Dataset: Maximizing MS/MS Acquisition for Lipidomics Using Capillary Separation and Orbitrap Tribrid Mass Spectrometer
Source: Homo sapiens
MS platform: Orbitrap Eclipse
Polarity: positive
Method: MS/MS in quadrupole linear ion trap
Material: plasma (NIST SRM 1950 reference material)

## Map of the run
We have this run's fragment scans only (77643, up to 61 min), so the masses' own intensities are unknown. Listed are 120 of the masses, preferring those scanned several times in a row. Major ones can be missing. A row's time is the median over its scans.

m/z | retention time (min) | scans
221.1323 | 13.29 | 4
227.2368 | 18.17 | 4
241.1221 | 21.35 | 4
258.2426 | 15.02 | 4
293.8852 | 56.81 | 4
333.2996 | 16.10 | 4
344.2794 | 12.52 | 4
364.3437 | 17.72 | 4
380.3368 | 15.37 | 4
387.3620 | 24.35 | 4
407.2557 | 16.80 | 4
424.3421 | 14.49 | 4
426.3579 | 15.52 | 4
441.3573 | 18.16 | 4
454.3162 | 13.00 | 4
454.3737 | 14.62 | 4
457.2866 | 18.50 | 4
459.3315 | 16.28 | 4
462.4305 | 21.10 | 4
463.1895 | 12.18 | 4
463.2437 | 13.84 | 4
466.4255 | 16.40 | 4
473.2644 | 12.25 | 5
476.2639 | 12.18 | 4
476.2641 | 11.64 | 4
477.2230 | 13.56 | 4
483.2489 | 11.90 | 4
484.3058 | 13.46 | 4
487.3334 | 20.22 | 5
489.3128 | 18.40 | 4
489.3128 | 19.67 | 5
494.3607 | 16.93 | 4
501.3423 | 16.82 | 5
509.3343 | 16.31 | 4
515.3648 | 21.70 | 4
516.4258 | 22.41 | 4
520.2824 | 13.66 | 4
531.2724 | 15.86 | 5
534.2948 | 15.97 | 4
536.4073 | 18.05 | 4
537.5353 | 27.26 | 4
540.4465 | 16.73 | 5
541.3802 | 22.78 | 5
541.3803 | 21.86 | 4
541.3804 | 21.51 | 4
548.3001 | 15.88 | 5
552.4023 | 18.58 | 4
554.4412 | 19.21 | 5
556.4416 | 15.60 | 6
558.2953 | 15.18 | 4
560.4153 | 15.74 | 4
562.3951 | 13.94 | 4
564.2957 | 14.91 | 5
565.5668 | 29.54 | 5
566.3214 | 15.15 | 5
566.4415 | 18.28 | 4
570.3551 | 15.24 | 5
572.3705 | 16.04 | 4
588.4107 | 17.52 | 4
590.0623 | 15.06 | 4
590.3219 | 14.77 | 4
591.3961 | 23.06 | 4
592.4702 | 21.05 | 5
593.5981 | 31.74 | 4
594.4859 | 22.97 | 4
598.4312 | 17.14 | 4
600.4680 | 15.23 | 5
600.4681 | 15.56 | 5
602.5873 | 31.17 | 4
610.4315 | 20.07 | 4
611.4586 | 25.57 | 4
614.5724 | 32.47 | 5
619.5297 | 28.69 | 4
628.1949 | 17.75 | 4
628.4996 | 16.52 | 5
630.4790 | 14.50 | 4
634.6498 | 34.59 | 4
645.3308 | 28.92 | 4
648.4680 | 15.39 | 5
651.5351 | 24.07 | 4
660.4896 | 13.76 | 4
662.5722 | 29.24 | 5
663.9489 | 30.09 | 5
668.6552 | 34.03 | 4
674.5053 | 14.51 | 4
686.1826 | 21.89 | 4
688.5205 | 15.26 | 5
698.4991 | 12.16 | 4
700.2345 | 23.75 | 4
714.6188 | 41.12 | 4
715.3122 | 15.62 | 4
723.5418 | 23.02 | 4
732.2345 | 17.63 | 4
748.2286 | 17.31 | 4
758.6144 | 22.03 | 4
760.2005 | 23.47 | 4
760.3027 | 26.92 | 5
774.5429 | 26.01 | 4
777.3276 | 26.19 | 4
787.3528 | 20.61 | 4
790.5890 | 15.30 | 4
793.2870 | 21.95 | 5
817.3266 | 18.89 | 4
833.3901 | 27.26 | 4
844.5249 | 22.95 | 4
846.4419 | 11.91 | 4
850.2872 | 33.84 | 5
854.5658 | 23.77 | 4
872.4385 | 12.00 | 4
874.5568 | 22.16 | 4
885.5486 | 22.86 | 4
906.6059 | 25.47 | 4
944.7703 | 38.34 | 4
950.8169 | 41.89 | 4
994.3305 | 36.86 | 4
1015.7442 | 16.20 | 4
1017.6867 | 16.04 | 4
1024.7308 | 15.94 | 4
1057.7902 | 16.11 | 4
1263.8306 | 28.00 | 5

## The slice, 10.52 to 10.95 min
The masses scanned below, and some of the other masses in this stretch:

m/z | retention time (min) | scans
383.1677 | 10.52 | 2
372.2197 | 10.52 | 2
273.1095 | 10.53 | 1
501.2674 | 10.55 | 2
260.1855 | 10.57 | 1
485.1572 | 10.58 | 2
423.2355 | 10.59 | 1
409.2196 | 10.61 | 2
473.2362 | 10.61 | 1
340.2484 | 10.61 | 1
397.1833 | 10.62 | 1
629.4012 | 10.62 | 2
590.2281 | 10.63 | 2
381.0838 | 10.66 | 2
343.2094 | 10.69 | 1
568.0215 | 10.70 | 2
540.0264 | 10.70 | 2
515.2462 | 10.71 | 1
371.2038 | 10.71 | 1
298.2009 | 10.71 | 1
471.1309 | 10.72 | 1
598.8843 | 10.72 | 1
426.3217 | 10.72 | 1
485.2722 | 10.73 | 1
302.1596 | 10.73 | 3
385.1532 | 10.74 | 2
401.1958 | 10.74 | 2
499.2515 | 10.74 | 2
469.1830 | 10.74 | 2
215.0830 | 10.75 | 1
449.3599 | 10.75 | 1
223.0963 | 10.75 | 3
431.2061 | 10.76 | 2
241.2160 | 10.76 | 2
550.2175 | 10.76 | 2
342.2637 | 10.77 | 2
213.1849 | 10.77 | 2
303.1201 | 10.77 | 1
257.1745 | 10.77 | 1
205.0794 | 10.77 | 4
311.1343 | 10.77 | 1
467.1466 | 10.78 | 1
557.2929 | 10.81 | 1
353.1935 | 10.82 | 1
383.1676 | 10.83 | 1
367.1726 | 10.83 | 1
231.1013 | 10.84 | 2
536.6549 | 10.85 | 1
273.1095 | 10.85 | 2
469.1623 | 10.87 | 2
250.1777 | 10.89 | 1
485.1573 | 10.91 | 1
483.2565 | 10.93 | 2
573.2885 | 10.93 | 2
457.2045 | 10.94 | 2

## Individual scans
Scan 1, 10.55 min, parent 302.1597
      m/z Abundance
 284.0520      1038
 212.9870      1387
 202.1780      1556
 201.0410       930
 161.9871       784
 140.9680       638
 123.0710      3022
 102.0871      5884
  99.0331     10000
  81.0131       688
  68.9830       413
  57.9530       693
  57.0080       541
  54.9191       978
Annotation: Ion formula C14H24NO6+; adduct and structure open. A better scan would help confirm this. Some main peaks are unassigned, so the spectrum may be mixed.

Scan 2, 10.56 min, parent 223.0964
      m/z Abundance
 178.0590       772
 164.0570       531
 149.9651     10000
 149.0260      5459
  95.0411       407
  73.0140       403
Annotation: Tentative composition C12H15O4+. Some main peaks are unassigned, so the spectrum may be mixed.

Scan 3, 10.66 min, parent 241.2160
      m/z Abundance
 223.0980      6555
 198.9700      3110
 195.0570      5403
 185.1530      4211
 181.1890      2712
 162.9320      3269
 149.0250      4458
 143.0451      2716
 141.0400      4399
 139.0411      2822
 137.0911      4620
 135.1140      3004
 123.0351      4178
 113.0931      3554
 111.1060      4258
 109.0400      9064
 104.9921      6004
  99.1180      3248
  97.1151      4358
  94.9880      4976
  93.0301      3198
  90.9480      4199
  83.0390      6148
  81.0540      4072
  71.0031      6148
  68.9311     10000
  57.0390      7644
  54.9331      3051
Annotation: Losses from the precursor: C4H8 to 185.1530.

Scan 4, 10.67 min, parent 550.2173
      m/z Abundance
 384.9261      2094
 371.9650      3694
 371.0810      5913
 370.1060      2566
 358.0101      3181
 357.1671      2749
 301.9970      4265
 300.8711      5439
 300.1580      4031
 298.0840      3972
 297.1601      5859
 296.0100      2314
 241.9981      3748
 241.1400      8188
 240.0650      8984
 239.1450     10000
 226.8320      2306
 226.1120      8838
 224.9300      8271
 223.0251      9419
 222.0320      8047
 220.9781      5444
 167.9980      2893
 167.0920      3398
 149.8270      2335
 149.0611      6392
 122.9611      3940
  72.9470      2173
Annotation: Losses from the precursor: C12H20O10 to 226.1120.

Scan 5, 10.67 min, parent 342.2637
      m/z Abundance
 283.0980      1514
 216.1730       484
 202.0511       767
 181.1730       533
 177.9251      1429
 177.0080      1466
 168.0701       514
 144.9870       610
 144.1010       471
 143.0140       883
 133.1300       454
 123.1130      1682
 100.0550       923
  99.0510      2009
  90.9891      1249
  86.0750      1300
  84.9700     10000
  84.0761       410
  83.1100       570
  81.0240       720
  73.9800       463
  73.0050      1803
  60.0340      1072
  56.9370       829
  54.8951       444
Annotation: Ion formula C19H36NO4+; adduct and structure open. A better scan would help confirm this. Some main peaks are unassigned, so the spectrum may be mixed.

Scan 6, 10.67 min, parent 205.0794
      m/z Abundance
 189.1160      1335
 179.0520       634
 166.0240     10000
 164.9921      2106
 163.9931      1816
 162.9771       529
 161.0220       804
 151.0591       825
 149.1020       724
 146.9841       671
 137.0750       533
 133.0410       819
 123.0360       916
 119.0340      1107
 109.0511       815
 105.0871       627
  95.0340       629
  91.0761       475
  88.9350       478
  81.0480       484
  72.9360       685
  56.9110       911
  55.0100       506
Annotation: Tentative composition C11H13N2S+. A better scan would help confirm this. Some main peaks are unassigned, so the spectrum may be mixed.

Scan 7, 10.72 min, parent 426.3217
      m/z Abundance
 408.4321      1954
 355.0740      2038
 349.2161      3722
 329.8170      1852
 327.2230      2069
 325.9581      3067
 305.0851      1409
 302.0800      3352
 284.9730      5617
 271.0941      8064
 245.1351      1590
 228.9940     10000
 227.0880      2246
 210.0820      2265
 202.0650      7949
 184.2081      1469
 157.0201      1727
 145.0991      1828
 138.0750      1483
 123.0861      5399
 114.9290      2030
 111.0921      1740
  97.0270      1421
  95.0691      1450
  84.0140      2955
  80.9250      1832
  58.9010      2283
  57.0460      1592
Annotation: Tentative composition C24H44NO5+. Some main peaks are unassigned, so the spectrum may be mixed.

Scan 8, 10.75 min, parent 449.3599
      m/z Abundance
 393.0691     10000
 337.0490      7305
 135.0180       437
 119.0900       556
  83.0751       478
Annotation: Ion formula C26H50NaO4+; adduct and structure open. Another ion of the same compound would help confirm this.

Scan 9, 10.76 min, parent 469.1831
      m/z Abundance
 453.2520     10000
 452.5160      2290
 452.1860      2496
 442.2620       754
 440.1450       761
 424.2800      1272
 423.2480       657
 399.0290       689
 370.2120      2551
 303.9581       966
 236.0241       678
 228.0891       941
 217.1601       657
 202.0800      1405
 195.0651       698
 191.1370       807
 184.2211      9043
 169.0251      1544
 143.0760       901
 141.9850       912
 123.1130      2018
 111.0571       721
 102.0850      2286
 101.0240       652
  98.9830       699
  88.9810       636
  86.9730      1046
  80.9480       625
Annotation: Tentative composition C24H30NaO8+. Some main peaks are unassigned, so the spectrum may be mixed.

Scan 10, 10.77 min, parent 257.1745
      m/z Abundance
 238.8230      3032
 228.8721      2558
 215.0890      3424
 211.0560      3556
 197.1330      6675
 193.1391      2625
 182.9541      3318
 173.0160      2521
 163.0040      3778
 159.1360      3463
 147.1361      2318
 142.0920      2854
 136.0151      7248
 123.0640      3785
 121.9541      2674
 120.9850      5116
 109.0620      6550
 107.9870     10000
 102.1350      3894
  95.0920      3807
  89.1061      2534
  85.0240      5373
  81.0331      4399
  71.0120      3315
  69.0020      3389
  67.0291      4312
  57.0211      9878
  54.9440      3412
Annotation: Unknown.

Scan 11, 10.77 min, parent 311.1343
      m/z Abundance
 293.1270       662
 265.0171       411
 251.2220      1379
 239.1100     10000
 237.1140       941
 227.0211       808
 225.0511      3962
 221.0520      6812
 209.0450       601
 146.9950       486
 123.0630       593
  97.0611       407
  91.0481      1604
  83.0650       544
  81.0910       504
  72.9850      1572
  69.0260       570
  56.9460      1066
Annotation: Likely siloxane background ion. A better scan would help confirm this. Confidence 0.93.

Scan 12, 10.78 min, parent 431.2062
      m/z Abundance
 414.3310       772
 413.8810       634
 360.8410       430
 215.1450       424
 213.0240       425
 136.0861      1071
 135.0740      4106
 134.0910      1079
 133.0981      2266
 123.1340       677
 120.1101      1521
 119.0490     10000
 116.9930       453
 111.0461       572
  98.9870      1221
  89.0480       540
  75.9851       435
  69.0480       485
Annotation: Tentative composition C24H31O7+. Some main peaks are unassigned, so the spectrum may be mixed.

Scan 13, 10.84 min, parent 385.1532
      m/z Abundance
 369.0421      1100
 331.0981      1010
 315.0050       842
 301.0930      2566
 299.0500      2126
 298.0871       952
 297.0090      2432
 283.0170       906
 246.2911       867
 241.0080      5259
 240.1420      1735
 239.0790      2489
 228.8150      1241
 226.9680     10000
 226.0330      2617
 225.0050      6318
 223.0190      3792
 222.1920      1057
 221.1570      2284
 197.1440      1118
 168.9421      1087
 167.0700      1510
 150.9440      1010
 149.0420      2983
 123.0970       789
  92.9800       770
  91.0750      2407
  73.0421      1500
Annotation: No annotation.

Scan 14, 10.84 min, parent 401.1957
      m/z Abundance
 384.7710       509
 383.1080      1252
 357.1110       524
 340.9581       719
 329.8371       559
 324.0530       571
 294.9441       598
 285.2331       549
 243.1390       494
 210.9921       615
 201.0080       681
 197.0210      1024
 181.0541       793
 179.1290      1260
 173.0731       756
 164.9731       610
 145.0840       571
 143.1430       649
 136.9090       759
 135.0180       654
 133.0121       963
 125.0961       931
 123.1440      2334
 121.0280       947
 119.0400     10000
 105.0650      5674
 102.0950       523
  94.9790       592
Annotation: Not annotated.

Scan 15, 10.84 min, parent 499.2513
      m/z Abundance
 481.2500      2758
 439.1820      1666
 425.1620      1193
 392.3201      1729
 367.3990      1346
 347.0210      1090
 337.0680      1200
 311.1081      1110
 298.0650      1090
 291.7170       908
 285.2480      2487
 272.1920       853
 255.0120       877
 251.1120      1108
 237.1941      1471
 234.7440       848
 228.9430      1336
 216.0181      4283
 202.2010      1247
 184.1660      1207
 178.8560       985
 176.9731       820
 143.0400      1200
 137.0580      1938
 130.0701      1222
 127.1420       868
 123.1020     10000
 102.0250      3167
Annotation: Unassigned.

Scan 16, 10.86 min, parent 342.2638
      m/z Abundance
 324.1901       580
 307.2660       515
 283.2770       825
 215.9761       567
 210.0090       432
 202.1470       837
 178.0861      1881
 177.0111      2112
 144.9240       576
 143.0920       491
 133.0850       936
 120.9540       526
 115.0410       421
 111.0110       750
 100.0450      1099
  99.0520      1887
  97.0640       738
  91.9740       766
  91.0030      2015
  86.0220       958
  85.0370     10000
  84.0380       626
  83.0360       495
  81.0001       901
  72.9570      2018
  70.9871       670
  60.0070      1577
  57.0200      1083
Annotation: Ion formula C19H36NO4+; adduct and structure open. A better scan would help confirm this.

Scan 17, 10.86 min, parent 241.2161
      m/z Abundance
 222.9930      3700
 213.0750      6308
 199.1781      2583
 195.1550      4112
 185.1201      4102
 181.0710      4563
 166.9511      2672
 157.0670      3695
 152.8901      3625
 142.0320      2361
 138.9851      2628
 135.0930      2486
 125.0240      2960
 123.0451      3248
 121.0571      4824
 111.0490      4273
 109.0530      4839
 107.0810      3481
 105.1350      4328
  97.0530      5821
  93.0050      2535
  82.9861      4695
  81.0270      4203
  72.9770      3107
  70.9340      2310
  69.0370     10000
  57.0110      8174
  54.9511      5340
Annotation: Tentative composition C15H29O2+. Some main peaks are unassigned, so the spectrum may be mixed.

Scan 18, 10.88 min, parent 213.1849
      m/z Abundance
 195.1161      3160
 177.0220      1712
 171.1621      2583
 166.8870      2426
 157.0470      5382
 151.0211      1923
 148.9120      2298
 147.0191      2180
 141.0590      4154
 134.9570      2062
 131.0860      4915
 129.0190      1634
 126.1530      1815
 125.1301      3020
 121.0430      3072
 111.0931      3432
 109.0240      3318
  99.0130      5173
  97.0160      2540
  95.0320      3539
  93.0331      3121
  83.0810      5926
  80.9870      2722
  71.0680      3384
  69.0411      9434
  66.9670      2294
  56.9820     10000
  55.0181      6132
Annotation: Tentative composition C13H25O2+. Some main peaks are unassigned, so the spectrum may be mixed.

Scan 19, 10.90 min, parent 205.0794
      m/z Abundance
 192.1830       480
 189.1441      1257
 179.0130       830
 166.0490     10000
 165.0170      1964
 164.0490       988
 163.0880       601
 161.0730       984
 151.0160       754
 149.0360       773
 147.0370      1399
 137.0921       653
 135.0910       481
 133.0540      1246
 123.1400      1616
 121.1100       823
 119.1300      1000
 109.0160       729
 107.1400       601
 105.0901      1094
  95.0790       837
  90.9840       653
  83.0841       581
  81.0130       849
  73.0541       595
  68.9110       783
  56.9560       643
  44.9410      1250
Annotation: Tentative composition C11H13N2S+. A better scan would help confirm this. Some main peaks are unassigned, so the spectrum may be mixed.

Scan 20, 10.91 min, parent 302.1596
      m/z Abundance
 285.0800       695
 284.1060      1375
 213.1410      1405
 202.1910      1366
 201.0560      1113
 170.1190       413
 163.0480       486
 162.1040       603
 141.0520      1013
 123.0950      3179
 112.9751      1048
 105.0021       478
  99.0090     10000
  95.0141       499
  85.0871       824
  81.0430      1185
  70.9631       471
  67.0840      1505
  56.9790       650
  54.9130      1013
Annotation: Ion formula C14H24NO6+; adduct and structure open. A better scan would help confirm this.

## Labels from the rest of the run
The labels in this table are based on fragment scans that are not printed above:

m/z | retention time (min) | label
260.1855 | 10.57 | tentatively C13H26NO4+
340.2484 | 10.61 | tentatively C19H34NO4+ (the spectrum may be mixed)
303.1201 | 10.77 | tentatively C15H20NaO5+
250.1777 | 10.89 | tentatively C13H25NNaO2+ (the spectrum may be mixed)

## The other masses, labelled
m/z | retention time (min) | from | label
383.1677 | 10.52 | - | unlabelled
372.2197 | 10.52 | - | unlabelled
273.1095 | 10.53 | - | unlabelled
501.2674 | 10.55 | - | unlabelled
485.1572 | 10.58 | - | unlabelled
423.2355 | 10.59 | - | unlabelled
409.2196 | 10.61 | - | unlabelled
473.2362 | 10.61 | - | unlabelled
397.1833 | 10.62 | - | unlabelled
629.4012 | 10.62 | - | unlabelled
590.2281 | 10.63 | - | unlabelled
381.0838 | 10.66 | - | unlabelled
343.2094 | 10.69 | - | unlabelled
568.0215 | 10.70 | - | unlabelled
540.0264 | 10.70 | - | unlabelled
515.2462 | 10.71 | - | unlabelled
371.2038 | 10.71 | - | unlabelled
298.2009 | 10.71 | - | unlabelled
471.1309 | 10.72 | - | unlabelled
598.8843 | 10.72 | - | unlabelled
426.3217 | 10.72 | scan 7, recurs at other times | tentatively C24H44NO5+ (the spectrum may be mixed) (perhaps background, or a peak's tail)
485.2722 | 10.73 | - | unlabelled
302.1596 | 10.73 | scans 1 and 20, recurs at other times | probably C14H24NO6+ (the spectrum may be mixed) (perhaps background, or a peak's tail)
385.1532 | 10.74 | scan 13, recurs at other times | unlabelled (perhaps background, or a peak's tail)
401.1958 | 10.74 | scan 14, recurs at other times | unlabelled (perhaps background, or a peak's tail)
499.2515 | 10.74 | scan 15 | unlabelled
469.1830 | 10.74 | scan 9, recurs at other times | tentatively C24H30NaO8+ (the spectrum may be mixed) (perhaps background, or a peak's tail)
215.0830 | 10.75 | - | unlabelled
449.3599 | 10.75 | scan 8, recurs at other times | probably C26H50NaO4+ (perhaps background, or a peak's tail)
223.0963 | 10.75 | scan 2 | tentatively C12H15O4+ (the spectrum may be mixed)
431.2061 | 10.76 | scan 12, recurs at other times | tentatively C24H31O7+ (the spectrum may be mixed) (perhaps background, or a peak's tail)
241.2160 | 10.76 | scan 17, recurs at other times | tentatively C15H29O2+ (the spectrum may be mixed) (perhaps background, or a peak's tail)
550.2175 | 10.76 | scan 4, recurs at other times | unlabelled (perhaps background, or a peak's tail)
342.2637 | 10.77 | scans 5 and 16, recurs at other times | probably C19H36NO4+ (the spectrum may be mixed) (perhaps background, or a peak's tail)
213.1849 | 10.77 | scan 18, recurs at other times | tentatively C13H25O2+ (the spectrum may be mixed) (perhaps background, or a peak's tail)
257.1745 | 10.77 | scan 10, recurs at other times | unlabelled (perhaps background, or a peak's tail)
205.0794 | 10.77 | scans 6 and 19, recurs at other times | tentatively C11H13N2S+ (the spectrum may be mixed) (perhaps background, or a peak's tail)
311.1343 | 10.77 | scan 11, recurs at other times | probably a siloxane background ion (perhaps background, or a peak's tail)
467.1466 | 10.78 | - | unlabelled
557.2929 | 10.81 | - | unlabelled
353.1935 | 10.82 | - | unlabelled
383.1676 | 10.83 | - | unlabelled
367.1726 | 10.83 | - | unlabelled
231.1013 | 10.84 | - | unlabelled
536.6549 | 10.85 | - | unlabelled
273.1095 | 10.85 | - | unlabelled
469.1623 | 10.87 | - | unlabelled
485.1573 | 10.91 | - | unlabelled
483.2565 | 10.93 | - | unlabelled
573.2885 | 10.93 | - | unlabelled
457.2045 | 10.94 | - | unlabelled